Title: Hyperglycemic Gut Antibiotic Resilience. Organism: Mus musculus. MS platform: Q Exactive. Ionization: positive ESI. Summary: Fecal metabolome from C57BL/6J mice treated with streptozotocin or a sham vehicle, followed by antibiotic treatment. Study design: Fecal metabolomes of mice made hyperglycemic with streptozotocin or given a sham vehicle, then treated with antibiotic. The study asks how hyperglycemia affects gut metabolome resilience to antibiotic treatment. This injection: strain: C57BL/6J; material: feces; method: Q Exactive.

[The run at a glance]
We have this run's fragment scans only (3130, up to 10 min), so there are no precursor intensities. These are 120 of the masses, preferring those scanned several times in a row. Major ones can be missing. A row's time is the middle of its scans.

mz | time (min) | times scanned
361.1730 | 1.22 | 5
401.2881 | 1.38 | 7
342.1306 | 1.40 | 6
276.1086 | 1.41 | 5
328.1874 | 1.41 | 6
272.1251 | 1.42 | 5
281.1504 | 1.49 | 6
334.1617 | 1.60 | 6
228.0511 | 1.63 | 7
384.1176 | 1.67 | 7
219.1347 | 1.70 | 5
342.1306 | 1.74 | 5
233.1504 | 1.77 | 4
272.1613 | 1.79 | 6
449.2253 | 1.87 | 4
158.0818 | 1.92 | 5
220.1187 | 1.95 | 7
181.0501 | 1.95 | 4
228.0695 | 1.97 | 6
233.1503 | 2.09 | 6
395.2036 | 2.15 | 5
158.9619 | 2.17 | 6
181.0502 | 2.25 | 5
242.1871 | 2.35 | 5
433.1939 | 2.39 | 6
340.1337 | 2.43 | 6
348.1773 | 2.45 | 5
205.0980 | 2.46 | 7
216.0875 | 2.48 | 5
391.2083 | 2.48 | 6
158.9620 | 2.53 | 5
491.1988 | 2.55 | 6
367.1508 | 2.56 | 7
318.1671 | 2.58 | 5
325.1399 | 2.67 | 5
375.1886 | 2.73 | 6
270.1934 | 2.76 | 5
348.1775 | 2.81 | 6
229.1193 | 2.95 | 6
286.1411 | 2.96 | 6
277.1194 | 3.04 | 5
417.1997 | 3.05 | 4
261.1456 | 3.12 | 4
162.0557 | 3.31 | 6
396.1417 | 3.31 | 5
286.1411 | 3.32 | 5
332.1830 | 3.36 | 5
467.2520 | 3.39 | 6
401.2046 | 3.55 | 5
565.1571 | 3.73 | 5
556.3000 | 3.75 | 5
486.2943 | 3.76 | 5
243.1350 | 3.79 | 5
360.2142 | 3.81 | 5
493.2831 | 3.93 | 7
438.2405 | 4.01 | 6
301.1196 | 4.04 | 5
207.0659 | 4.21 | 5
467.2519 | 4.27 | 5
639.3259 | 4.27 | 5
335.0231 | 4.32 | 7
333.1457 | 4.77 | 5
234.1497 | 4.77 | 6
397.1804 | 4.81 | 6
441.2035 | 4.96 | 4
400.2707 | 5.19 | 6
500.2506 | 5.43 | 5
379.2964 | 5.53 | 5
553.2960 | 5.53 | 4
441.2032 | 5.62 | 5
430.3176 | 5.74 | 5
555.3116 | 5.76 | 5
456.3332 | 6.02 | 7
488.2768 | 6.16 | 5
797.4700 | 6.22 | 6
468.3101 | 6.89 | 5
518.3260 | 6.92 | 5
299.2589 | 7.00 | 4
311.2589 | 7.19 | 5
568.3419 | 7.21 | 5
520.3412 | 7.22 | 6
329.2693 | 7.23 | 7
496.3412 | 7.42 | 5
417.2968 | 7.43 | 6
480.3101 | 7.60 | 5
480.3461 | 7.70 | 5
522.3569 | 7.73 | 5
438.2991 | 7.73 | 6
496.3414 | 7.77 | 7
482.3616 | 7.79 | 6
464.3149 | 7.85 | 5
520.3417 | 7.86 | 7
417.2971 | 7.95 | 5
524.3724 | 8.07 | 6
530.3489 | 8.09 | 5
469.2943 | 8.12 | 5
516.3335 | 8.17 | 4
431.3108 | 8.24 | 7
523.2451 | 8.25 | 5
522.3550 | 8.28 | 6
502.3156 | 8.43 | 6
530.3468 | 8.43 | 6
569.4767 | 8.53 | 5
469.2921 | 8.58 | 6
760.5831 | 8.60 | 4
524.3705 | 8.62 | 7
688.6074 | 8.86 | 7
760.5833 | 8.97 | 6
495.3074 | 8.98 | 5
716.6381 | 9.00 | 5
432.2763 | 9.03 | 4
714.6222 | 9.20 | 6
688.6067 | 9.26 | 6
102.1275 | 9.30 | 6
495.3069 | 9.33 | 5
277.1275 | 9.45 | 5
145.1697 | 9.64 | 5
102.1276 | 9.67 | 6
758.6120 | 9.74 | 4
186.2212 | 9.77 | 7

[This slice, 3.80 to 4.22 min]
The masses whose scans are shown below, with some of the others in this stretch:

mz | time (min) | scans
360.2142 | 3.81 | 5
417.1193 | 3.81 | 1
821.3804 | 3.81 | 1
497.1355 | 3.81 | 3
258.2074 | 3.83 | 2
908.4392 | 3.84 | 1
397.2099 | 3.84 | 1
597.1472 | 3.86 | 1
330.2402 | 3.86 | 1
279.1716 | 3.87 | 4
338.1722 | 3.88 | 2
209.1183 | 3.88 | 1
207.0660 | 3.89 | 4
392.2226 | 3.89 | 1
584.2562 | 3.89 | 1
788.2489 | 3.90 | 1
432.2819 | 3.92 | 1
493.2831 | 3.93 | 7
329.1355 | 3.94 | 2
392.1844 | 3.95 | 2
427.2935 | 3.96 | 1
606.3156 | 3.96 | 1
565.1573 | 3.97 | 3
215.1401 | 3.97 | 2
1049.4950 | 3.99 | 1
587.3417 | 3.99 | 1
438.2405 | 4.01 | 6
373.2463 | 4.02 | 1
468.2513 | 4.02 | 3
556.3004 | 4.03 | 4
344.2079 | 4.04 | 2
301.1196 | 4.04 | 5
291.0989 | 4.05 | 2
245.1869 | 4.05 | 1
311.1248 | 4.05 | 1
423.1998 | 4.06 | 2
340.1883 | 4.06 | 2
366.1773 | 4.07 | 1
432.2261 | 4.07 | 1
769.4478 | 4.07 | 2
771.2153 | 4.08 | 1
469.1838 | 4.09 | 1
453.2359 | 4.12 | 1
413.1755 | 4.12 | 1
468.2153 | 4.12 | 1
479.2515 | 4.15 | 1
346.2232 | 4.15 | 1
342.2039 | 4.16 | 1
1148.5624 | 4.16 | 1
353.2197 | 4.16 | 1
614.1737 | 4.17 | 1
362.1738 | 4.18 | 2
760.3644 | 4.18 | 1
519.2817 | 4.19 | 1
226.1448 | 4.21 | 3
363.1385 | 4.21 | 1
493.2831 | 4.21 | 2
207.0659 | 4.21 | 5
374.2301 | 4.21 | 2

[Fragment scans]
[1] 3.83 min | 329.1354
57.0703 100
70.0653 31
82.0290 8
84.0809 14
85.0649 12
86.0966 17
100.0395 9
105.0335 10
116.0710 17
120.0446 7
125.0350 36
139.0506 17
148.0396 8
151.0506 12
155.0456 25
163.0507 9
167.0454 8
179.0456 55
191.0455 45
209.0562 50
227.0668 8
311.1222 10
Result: Likely formula C14H20N2O7 ([M+H]+, ion C14H21N2O7+). (p = 0.96).
Fragment ions:
m/z 227.0668 C9H11N2O5+ loss of C5H10O2
m/z 209.0562 C9H9N2O4+ loss of C5H12O3
m/z 179.0456 C8H7N2O3+ loss of C6H14O4
m/z 167.0454 C7H7N2O3+ loss of C7H14O4
m/z 163.0507 C8H7N2O2+ loss of C6H14O5
m/z 155.0456 C6H7N2O3+ loss of C8H14O4
m/z 151.0506 C7H7N2O2+ loss of C7H14O5
m/z 148.0396 C8H6NO2+ loss of C6H15NO5
m/z 139.0506 C6H7N2O2+ loss of C8H14O5
m/z 125.0350 C5H5N2O2+
m/z 120.0446 C7H6NO+
m/z 116.0710 C5H10NO2+
m/z 105.0335 C7H5O+
m/z 100.0395 C4H6NO2+
m/z 86.0966 C5H12N+
m/z 85.0649 C5H9O+
m/z 84.0809 C5H10N+
m/z 82.0290 C4H4NO+
m/z 70.0653 C4H8N+
m/z 57.0703 C4H9+

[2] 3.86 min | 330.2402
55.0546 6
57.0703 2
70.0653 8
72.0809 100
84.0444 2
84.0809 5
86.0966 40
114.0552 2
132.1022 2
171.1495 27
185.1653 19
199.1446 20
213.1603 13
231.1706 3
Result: Likely formula C16H31N3O4 ([M+H]+, ion C16H32N3O4+). (p = 0.97).
Fragment ions:
m/z 213.1603 C11H21N2O2+ loss of C5H11NO2
m/z 199.1446 C10H19N2O2+ loss of C6H13NO2
m/z 185.1653 C10H21N2O+ loss of C6H11NO3
m/z 171.1495 C9H19N2O+ loss of C7H13NO3
m/z 86.0966 C5H12N+
m/z 84.0809 C5H10N+
m/z 72.0809 C4H10N+
m/z 70.0653 C4H8N+
m/z 55.0546 C4H7+
Candidates for C16H31N3O4 [M+H]+, with the chance of each:
Val-Val-Leu, CC(C)CC(NC(=O)C(NC(=O)C(N)C(C)C)C(C)C)C(=O)O, p=29%
Val-Val-Ile, CCC(C)C(NC(=O)C(NC(=O)C(N)C(C)C)C(C)C)C(=O)O, p=18%
not listed, p=53%

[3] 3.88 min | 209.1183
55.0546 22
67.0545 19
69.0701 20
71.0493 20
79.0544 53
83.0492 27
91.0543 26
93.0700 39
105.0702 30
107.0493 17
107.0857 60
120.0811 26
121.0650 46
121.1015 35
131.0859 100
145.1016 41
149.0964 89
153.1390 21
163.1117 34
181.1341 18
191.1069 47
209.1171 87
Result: Level 4: C12H17O3+.
Fragment ions:
m/z 209.1171 C12H17O3+ (precursor)
m/z 191.1069 C12H15O2+ loss of H2O
m/z 163.1117 C11H15O+ loss of CH2O2
m/z 149.0964 C10H13O+ loss of C2H4O2
m/z 145.1016 C11H13+ loss of CH2O2 + H2O
m/z 131.0859 C10H11+ loss of C2H6O3
m/z 121.1015 C9H13+ loss of C3H4O3
m/z 121.0650 C8H9O+ loss of C4H8O2
m/z 107.0857 C8H11+ loss of C4H6O3
m/z 107.0493 C7H7O+ loss of C5H10O2
m/z 105.0702 C8H9+ loss of C4H8O3
m/z 93.0700 C7H9+ loss of C5H8O3
m/z 91.0543 C7H7+ loss of C5H10O3
m/z 83.0492 C5H7O+ loss of C7H10O2
m/z 79.0544 C6H7+ loss of C6H10O3
m/z 71.0493 C4H7O+ loss of C8H10O2
m/z 69.0701 C5H9+ loss of C7H8O3
m/z 67.0545 C5H7+ loss of C7H10O3
m/z 55.0546 C4H7+ loss of C8H10O3

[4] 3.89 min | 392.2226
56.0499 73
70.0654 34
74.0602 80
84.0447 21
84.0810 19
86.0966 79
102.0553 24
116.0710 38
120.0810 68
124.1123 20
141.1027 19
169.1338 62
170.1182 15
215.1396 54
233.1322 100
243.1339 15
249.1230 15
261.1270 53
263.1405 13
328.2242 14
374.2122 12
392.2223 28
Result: Likely formula C17H33N3O5S ([M+H]+, ion C17H34N3O5S+). (p = 0.97).
Fragment ions:
m/z 392.2223 C17H34N3O5S+ (precursor)
m/z 374.2122 C17H32N3O4S+ loss of H2O
m/z 328.2242 C16H30N3O4+ loss of CH4OS
m/z 263.1405 C14H19N2O3+
m/z 261.1270 C11H21N2O3S+ loss of C6H13NO2
m/z 243.1339 C11H19N2O4+ loss of C6H15NOS
m/z 233.1322 C10H21N2O2S+ loss of C7H13NO3
m/z 215.1396 C10H19N2O3+ loss of C7H15NO2S
m/z 170.1182 C9H16NO2+
m/z 169.1338 C9H17N2O+
m/z 141.1027 C7H13N2O+
m/z 124.1123 C8H14N+
m/z 120.0810 C8H10N+
m/z 116.0710 C5H10NO2+
m/z 102.0553 C4H8NO2+
m/z 86.0966 C5H12N+
m/z 84.0810 C5H10N+
m/z 84.0447 C4H6NO+
m/z 74.0602 C3H8NO+
m/z 70.0654 C4H8N+
m/z 56.0499 C3H6N+

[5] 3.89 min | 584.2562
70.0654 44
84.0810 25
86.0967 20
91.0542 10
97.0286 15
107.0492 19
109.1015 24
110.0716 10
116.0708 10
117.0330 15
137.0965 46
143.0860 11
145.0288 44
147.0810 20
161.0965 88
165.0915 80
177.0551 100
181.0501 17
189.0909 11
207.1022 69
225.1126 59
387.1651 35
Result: The ion is C24H42NO15+. (p = 0.99).
Fragment ions:
m/z 387.1651 C18H27O9+ loss of C6H15NO6
m/z 225.1126 C12H17O4+
m/z 207.1022 C12H15O3+
m/z 189.0909 C12H13O2+
m/z 181.0501 C9H9O4+
m/z 177.0551 C10H9O3+
m/z 165.0915 C10H13O2+
m/z 161.0965 C11H13O+
m/z 147.0810 C10H11O+
m/z 145.0288 C9H5O2+
m/z 143.0860 C11H11+
m/z 137.0965 C9H13O+
m/z 117.0330 C8H5O+
m/z 109.1015 C8H13+
m/z 107.0492 C7H7O+
m/z 97.0286 C5H5O2+
m/z 91.0542 C7H7+

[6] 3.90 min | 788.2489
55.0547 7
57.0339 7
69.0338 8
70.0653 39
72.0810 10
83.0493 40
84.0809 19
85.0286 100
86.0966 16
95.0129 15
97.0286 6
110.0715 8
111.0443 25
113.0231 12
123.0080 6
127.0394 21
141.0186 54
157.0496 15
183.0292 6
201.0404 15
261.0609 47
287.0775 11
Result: The ion is C30H46NO23+. (p = 0.91).
Fragment ions:
m/z 287.0775 C12H15O8+
m/z 261.0609 C10H13O8+
m/z 201.0404 C8H9O6+
m/z 183.0292 C8H7O5+
m/z 157.0496 C7H9O4+
m/z 141.0186 C6H5O4+
m/z 127.0394 C6H7O3+
m/z 113.0231 C5H5O3+
m/z 111.0443 C6H7O2+
m/z 97.0286 C5H5O2+
m/z 95.0129 C5H3O2+
m/z 85.0286 C4H5O2+
m/z 83.0493 C5H7O+
m/z 69.0338 C4H5O+
m/z 57.0339 C3H5O+
m/z 55.0547 C4H7+

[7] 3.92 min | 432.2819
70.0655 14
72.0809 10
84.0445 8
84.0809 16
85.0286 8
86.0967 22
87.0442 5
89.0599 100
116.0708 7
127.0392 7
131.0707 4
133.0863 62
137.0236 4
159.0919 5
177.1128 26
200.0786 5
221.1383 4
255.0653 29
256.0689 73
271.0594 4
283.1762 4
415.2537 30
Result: The ion is C18H42NO10+. (p = 0.98).
Fragment ions:
m/z 415.2537 C18H39O10+ loss of NH3
m/z 221.1383 C10H21O5+
m/z 177.1128 C8H17O4+
m/z 133.0863 C6H13O3+
m/z 127.0392 C6H7O3+
m/z 89.0599 C4H9O2+
m/z 87.0442 C4H7O2+
m/z 85.0286 C4H5O2+

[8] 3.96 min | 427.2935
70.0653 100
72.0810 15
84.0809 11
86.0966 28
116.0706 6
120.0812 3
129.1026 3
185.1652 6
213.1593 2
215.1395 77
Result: Likely formula C21H38N4O5 ([M+H]+, ion C21H39N4O5+). (p = 0.98). Class: Polypeptides.
Fragment ions:
m/z 215.1395 C10H19N2O3+
m/z 185.1652 C10H21N2O+
m/z 116.0706 C5H10NO2+
m/z 86.0966 C5H12N+
m/z 84.0809 C5H10N+
m/z 72.0810 C4H10N+
m/z 70.0653 C4H8N+
Candidates for C21H38N4O5 [M+H]+, with the chance of each:
CC(C)CC(NC(=O)C(N)C(C)C)C(=O)N1CCCC1C(=O)NC(C(=O)O)C(C)C, p=15%
CCC(C)C(NC(=O)C(N)C(C)C)C(=O)N1CCCC1C(=O)NC(C(=O)O)C(C)C (in silico), p=7%
not listed, p=78%

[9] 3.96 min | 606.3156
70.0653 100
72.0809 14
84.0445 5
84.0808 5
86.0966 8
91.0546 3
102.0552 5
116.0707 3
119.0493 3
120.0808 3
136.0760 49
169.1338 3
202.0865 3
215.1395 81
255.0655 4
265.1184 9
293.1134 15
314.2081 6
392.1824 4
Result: Likely formula C29H43N5O9 ([M+H]+, ion C29H44N5O9+). (p = 0.96).
Fragment ions:
m/z 314.2081 C15H28N3O4+
m/z 293.1134 C14H17N2O5+
m/z 265.1184 C13H17N2O4+
m/z 215.1395 C10H19N2O3+
m/z 136.0760 C8H10NO+
m/z 102.0552 C4H8NO2+
m/z 86.0966 C5H12N+
m/z 84.0808 C5H10N+
m/z 84.0445 C4H6NO+
m/z 72.0809 C4H10N+
m/z 70.0653 C4H8N+
Candidates for C29H43N5O9 [M+H]+, with the chance of each:
CC(C)C(NC(=O)C1CCCN1C(=O)C(NC(=O)C(CCC(=O)O)NC(=O)C(N)Cc1ccc(O)cc1)C(C)C)C(=O)O (in silico), p=20%
not listed, p=80%

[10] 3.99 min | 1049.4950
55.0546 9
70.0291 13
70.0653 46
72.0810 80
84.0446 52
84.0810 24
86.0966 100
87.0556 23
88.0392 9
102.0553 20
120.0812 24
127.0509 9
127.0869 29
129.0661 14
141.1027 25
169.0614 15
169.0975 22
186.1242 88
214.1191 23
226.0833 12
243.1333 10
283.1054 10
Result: By mass alone: 169.0975 C8H13N2O2+, 169.0614 C7H9N2O3+, 141.1027 C7H13N2O+, 129.0661 C5H9N2O2+, 127.0869 C6H11N2O+, 120.0812 C8H10N+, 102.0553 C4H8NO2+, 88.0392 C3H6NO2+, 87.0556 C3H7N2O+, 86.0966 C5H12N+, 84.0810 C5H10N+, 84.0446 C4H6NO+, 72.0810 C4H10N+, 70.0653 C4H8N+, 70.0291 C3H4NO+, 55.0546 C4H7+. No formula scored well. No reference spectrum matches.

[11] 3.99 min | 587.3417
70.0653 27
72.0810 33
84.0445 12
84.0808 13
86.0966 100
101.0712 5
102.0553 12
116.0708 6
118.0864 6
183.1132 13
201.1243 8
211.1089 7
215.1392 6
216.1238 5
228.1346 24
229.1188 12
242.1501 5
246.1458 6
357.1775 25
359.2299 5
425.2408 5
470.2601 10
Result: Tentative composition C26H47N6O9+. (p = 0.61).
Fragment ions:
m/z 470.2601 C21H36N5O7+ loss of C5H11NO2
m/z 425.2408 C20H33N4O6+ loss of C6H14N2O3
m/z 359.2299 C16H31N4O5+
m/z 357.1775 C15H25N4O6+
m/z 246.1458 C10H20N3O4+
m/z 242.1501 C11H20N3O3+
m/z 229.1188 C10H17N2O4+
m/z 228.1346 C10H18N3O3+
m/z 215.1392 C10H19N2O3+
m/z 211.1089 C10H15N2O3+
m/z 201.1243 C9H17N2O3+
m/z 183.1132 C9H15N2O2+
m/z 118.0864 C5H12NO2+
m/z 116.0708 C5H10NO2+
m/z 102.0553 C4H8NO2+
m/z 101.0712 C4H9N2O+
m/z 86.0966 C5H12N+
m/z 84.0808 C5H10N+
m/z 84.0445 C4H6NO+
m/z 72.0810 C4H10N+
m/z 70.0653 C4H8N+

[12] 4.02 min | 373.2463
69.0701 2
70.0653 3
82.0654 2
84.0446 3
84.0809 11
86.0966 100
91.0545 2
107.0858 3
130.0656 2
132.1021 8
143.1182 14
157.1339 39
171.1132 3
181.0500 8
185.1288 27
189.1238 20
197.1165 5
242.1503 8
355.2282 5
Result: Likely formula C17H32N4O5 ([M+H]+, ion C17H33N4O5+). (p = 0.95).
Fragment ions:
m/z 242.1503 C11H20N3O3+ loss of C6H13NO2
m/z 189.1238 C8H17N2O3+ loss of C9H16N2O2
m/z 185.1288 C9H17N2O2+ loss of C8H16N2O3
m/z 181.0500 C9H9O4+
m/z 157.1339 C8H17N2O+
m/z 143.1182 C7H15N2O+
m/z 132.1021 C6H14NO2+
m/z 86.0966 C5H12N+
m/z 84.0809 C5H10N+

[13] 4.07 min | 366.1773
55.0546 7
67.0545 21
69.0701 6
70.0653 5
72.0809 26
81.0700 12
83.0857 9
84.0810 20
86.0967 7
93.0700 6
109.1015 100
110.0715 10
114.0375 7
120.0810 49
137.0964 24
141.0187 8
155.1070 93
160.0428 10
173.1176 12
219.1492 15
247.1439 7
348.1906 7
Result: By mass alone: 155.1070 C9H15O2+, 141.0187 C6H5O4+, 137.0964 C9H13O+, 120.0810 C8H10N+, 110.0715 C5H8N3+, 109.1015 C8H13+, 93.0700 C7H9+, 86.0967 C5H12N+, 84.0810 C5H10N+, 83.0857 C6H11+, 81.0700 C6H9+, 72.0809 C4H10N+, 70.0653 C4H8N+, 69.0701 C5H9+, 67.0545 C5H7+, 55.0546 C4H7+. No formula scored well. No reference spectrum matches.

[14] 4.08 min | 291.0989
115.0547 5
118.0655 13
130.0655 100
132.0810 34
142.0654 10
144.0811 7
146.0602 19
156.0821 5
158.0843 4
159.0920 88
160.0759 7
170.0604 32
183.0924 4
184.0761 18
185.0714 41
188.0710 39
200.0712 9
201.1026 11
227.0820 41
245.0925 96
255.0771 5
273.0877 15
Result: [M+H]+ of C14H14N2O5; best candidate, uncertain: Malonyltryptophan, O=C(O)CC(=O)NC(Cc1c[nH]c2ccccc12)C(=O)O. (p = 0.68). Class: Carboxylic acids and derivatives.
Fragment ions:
m/z 273.0877 C14H13N2O4+ loss of H2O
m/z 255.0771 C14H11N2O3+ loss of 2 H2O
m/z 245.0925 C13H13N2O3+ loss of CH2O2
m/z 227.0820 C13H11N2O2+ loss of CH2O2 + H2O
m/z 201.1026 C12H13N2O+ loss of C2H2O4
m/z 200.0712 C12H10NO2+ loss of C2H5NO3
m/z 188.0710 C11H10NO2+ loss of C3H5NO3
m/z 185.0714 C11H9N2O+ loss of C3H6O4
m/z 184.0761 C12H10NO+ loss of C2H5NO4
m/z 183.0924 C12H11N2+ loss of C2H4O5
m/z 170.0604 C11H8NO+ loss of C3H7NO4
m/z 160.0759 C10H10NO+ loss of C4H5NO4
m/z 159.0920 C10H11N2+ loss of C4H4O5
m/z 156.0821 C11H10N+ loss of C3H5NO5
m/z 146.0602 C9H8NO+ loss of C5H7NO4
m/z 144.0811 C10H10N+ loss of C4H5NO5
m/z 142.0654 C10H8N+ loss of C4H7NO5
m/z 132.0810 C9H10N+ loss of C5H5NO5
m/z 130.0655 C9H8N+ loss of C5H7NO5
m/z 118.0655 C8H8N+ loss of C6H7NO5
m/z 115.0547 C9H7+ loss of C5H8N2O5
Candidates for C14H14N2O5 [M+H]+, with the chance of each:
Malonyltryptophan, O=C(O)CC(=O)NC(Cc1c[nH]c2ccccc12)C(=O)O, p=68%
not listed, p=32%

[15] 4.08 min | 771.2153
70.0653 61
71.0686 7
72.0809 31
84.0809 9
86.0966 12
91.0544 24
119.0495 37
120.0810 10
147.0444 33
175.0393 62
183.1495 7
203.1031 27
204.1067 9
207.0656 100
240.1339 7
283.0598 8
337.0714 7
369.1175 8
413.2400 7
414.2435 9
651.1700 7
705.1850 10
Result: By mass alone: 120.0810 C8H10N+, 91.0544 C7H7+, 86.0966 C5H12N+, 84.0809 C5H10N+, 72.0809 C4H10N+, 70.0653 C4H8N+. No formula scored well. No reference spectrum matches.

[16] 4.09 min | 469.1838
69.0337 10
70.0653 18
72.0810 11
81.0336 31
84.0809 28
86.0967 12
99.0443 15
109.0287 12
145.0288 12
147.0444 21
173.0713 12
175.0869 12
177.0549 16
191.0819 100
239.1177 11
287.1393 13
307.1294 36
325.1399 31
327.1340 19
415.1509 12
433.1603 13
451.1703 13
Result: Tentative composition C21H29N2O10+. (p = 0.54).
Fragment ions:
m/z 451.1703 C21H27N2O9+ loss of H2O
m/z 433.1603 C21H25N2O8+ loss of 2 H2O
m/z 415.1509 C21H23N2O7+ loss of 3 H2O
m/z 327.1340 C18H19N2O4+
m/z 325.1399 C15H21N2O6+ loss of C6H8O4
m/z 307.1294 C15H19N2O5+ loss of C6H10O5
m/z 287.1393 C16H19N2O3+ loss of C5H10O7
m/z 239.1177 C15H15N2O+
m/z 191.0819 C10H11N2O2+
m/z 177.0549 C10H9O3+
m/z 175.0869 C10H11N2O+
m/z 173.0713 C10H9N2O+
m/z 147.0444 C9H7O2+
m/z 145.0288 C9H5O2+
m/z 109.0287 C6H5O2+
m/z 99.0443 C5H7O2+
m/z 86.0967 C5H12N+
m/z 84.0809 C5H10N+
m/z 81.0336 C5H5O+
m/z 72.0810 C4H10N+
m/z 70.0653 C4H8N+
m/z 69.0337 C4H5O+

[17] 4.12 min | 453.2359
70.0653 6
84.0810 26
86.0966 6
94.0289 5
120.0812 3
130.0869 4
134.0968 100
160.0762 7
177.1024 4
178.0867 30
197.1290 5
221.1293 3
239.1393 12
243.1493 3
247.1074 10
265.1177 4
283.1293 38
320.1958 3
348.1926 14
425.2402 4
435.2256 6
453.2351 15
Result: Tentative composition C21H33N4O7+. (p = 0.63).
Fragment ions:
m/z 453.2351 C21H33N4O7+ (precursor)
m/z 435.2256 C21H31N4O6+ loss of H2O
m/z 348.1926 C18H26N3O4+ loss of C3H7NO3
m/z 283.1293 C13H19N2O5+ loss of C8H14N2O2
m/z 247.1074 C13H15N2O3+
m/z 239.1393 C12H19N2O3+
m/z 197.1290 C10H17N2O2+
m/z 178.0867 C10H12NO2+
m/z 160.0762 C10H10NO+
m/z 134.0968 C9H12N+
m/z 94.0289 C5H4NO+
m/z 86.0966 C5H12N+
m/z 84.0810 C5H10N+
m/z 70.0653 C4H8N+

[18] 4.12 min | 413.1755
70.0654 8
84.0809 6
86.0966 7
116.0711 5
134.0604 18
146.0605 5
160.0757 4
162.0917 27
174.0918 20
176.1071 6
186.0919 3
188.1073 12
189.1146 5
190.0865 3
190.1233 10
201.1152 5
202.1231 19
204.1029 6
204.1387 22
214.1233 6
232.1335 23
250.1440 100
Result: Candidate ion formulas, none certain: C19H29N2O6S+, score 0.60; C22H26ClN4O2+, score 0.09. Top candidate: [M+H]+ of C19H28N2O6S. Under C19H29N2O6S+: assigned product ions: 250.1440 C14H20NO3+, 232.1335 C14H18NO2+, 214.1233 C14H16NO+, 204.1387 C13H18NO+, 204.1029 C12H14NO2+, 202.1231 C13H16NO+, 190.1233 C12H16NO+, 188.1073 C12H14NO+, 176.1071 C11H14NO+, 174.0918 C11H12NO+, 162.0917 C10H12NO+, 160.0757 C10H10NO+, 146.0605 C9H8NO+, 134.0604 C8H8NO+, 116.0711 C5H10NO2+, 86.0966 C5H12N+, 84.0809 C5H10N+, 70.0654 C4H8N+. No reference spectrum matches.

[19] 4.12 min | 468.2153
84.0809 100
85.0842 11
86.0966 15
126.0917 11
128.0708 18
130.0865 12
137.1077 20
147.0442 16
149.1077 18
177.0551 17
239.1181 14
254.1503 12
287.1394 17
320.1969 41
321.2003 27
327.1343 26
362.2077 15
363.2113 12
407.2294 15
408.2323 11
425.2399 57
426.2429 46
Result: By mass alone: 149.1077 C9H13N2+, 137.1077 C8H13N2+, 130.0865 C6H12NO2+, 128.0708 C6H10NO2+, 126.0917 C7H12NO+, 86.0966 C5H12N+, 84.0809 C5H10N+. No formula scored well. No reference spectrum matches.

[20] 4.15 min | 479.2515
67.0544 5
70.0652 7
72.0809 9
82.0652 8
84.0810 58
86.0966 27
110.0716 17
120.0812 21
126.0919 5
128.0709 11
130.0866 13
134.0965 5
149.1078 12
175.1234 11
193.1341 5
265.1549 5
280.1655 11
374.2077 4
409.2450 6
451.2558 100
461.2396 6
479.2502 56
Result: Tentative composition C21H36N4NaO7+. Another ion of the same compound would help confirm this. (p = 0.65).
Fragment ions:
m/z 479.2502 C21H36N4NaO7+ (precursor)
m/z 461.2396 C21H34N4NaO6+ loss of H2O
m/z 451.2558 C20H36N4NaO6+ loss of CO
m/z 374.2077 C20H28N3O4+
m/z 280.1655 C14H22N3O3+ loss of C7H14NNaO4
m/z 265.1549 C14H21N2O3+
m/z 193.1341 C11H17N2O+
m/z 175.1234 C11H15N2+
m/z 149.1078 C9H13N2+
m/z 134.0965 C9H12N+
m/z 130.0866 C6H12NO2+
m/z 128.0709 C6H10NO2+
m/z 126.0919 C7H12NO+
m/z 120.0812 C8H10N+
m/z 110.0716 C5H8N3+
m/z 86.0966 C5H12N+
m/z 84.0810 C5H10N+
m/z 82.0652 C5H8N+
m/z 72.0809 C4H10N+
m/z 70.0652 C4H8N+
m/z 67.0544 C5H7+

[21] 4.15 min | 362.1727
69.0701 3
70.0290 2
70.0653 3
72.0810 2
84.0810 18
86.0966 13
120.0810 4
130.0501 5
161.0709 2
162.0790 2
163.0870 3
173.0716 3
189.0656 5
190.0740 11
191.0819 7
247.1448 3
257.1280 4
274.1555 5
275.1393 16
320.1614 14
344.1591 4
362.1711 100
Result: Tentative composition C18H24N3O5+. (p = 0.59).
Fragment ions:
m/z 362.1711 C18H24N3O5+ (precursor)
m/z 320.1614 C16H22N3O4+ loss of C2H2O
m/z 275.1393 C15H19N2O3+ loss of C3H5NO2
m/z 274.1555 C15H20N3O2+ loss of C3H4O3
m/z 257.1280 C15H17N2O2+ loss of C3H7NO3
m/z 247.1448 C14H19N2O2+ loss of C4H5NO3
m/z 191.0819 C10H11N2O2+ loss of C8H13NO3
m/z 190.0740 C10H10N2O2+•
m/z 189.0656 C10H9N2O2+ loss of C8H15NO3
m/z 173.0716 C10H9N2O+ loss of C8H15NO4
m/z 163.0870 C9H11N2O+ loss of C9H13NO4
m/z 162.0790 C9H10N2O+•
m/z 161.0709 C9H9N2O+
m/z 130.0501 C5H8NO3+
m/z 120.0810 C8H10N+
m/z 86.0966 C5H12N+
m/z 84.0810 C5H10N+
m/z 72.0810 C4H10N+
m/z 70.0653 C4H8N+
m/z 70.0290 C3H4NO+
m/z 69.0701 C5H9+

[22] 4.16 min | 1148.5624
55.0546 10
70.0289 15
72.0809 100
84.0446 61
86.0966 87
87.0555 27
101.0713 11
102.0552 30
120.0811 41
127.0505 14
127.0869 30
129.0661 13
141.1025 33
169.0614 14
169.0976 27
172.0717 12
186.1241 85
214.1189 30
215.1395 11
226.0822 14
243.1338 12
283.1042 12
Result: By mass alone: 172.0717 C6H10N3O3+, 169.0976 C8H13N2O2+, 169.0614 C7H9N2O3+, 141.1025 C7H13N2O+, 129.0661 C5H9N2O2+, 127.0869 C6H11N2O+, 127.0505 C5H7N2O2+, 120.0811 C8H10N+, 102.0552 C4H8NO2+, 101.0713 C4H9N2O+, 87.0555 C3H7N2O+, 86.0966 C5H12N+, 84.0446 C4H6NO+, 72.0809 C4H10N+, 70.0289 C3H4NO+, 55.0546 C4H7+. No formula scored well. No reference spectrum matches.

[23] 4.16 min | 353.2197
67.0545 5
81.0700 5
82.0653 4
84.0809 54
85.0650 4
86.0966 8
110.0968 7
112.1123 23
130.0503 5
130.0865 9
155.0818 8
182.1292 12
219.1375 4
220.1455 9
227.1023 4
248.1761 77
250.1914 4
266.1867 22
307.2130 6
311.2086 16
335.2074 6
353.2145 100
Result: Mass differences fit C2H2O to 311.2086. Candidate ion formulas, none certain: C17H29N4O4+, score 0.90. Top candidate: [M+H]+ of C17H28N4O4. Under C17H29N4O4+: peaks explained: 335.2074 C17H27N4O3+, 311.2086 C15H27N4O3+, 307.2130 C16H27N4O2+, 266.1867 C14H24N3O2+, 250.1914 C14H24N3O+, 248.1761 C14H22N3O+, 227.1023 C10H15N2O4+, 220.1455 C12H18N3O+, 182.1292 C9H16N3O+, 155.0818 C7H11N2O2+, 130.0865 C6H12NO2+, 130.0503 C5H8NO3+, 112.1123 C7H14N+, 110.0968 C7H12N+, 86.0966 C5H12N+, 85.0650 C5H9O+, 84.0809 C5H10N+, 82.0653 C5H8N+, 81.0700 C6H9+, 67.0545 C5H7+. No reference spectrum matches.

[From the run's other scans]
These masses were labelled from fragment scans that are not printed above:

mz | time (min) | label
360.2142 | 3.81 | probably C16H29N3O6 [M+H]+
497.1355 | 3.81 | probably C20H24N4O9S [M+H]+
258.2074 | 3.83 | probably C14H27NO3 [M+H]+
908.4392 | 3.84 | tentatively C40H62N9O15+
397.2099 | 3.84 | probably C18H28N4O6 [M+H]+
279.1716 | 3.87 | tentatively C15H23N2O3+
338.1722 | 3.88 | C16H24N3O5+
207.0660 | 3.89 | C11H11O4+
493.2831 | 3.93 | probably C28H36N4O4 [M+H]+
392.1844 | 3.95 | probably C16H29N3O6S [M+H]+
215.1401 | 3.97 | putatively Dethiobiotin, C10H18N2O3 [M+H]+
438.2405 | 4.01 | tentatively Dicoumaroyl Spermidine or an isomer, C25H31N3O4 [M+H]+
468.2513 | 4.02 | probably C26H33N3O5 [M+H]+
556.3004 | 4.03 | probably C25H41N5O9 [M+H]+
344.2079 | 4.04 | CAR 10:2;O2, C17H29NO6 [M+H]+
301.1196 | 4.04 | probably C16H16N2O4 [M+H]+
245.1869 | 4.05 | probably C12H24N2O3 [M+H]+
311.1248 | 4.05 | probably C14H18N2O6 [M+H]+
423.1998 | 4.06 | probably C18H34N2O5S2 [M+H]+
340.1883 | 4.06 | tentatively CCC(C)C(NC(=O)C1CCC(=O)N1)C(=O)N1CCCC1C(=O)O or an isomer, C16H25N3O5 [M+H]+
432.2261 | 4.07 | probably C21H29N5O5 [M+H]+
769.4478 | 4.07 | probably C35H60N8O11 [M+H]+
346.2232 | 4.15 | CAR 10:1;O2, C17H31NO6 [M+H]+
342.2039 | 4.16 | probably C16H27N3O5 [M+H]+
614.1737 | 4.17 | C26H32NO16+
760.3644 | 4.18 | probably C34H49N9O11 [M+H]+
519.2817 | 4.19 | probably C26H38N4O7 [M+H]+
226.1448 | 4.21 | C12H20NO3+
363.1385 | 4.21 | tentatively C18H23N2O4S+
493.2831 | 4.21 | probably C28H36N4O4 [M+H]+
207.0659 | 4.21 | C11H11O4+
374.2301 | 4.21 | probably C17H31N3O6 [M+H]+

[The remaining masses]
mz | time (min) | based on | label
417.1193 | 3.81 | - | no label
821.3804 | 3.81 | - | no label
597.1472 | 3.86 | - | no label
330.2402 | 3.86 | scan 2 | probably C16H31N3O4 [M+H]+
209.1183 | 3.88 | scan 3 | C12H17O3+
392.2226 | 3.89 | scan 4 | probably C17H33N3O5S [M+H]+
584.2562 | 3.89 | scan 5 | C24H42NO15+
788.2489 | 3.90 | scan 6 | C30H46NO23+
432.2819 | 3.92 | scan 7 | C18H42NO10+
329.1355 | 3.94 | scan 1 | probably C14H20N2O7 [M+H]+
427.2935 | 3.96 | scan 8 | probably C21H38N4O5 [M+H]+
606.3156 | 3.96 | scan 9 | probably C29H43N5O9 [M+H]+
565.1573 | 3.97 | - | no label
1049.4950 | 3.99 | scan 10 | no label
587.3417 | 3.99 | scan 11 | tentatively C26H47N6O9+
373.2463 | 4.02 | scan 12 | probably C17H32N4O5 [M+H]+
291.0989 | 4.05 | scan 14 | tentatively Malonyltryptophan, C14H14N2O5 [M+H]+
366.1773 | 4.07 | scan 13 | no label
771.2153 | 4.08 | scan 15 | no label
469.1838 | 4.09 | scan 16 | tentatively C21H29N2O10+
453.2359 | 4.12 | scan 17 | tentatively C21H33N4O7+
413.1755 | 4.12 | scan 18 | no label
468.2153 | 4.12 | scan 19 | no label
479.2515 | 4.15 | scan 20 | tentatively C21H36N4NaO7+
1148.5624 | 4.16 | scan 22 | no label
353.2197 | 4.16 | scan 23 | no label
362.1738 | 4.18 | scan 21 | tentatively C18H24N3O5+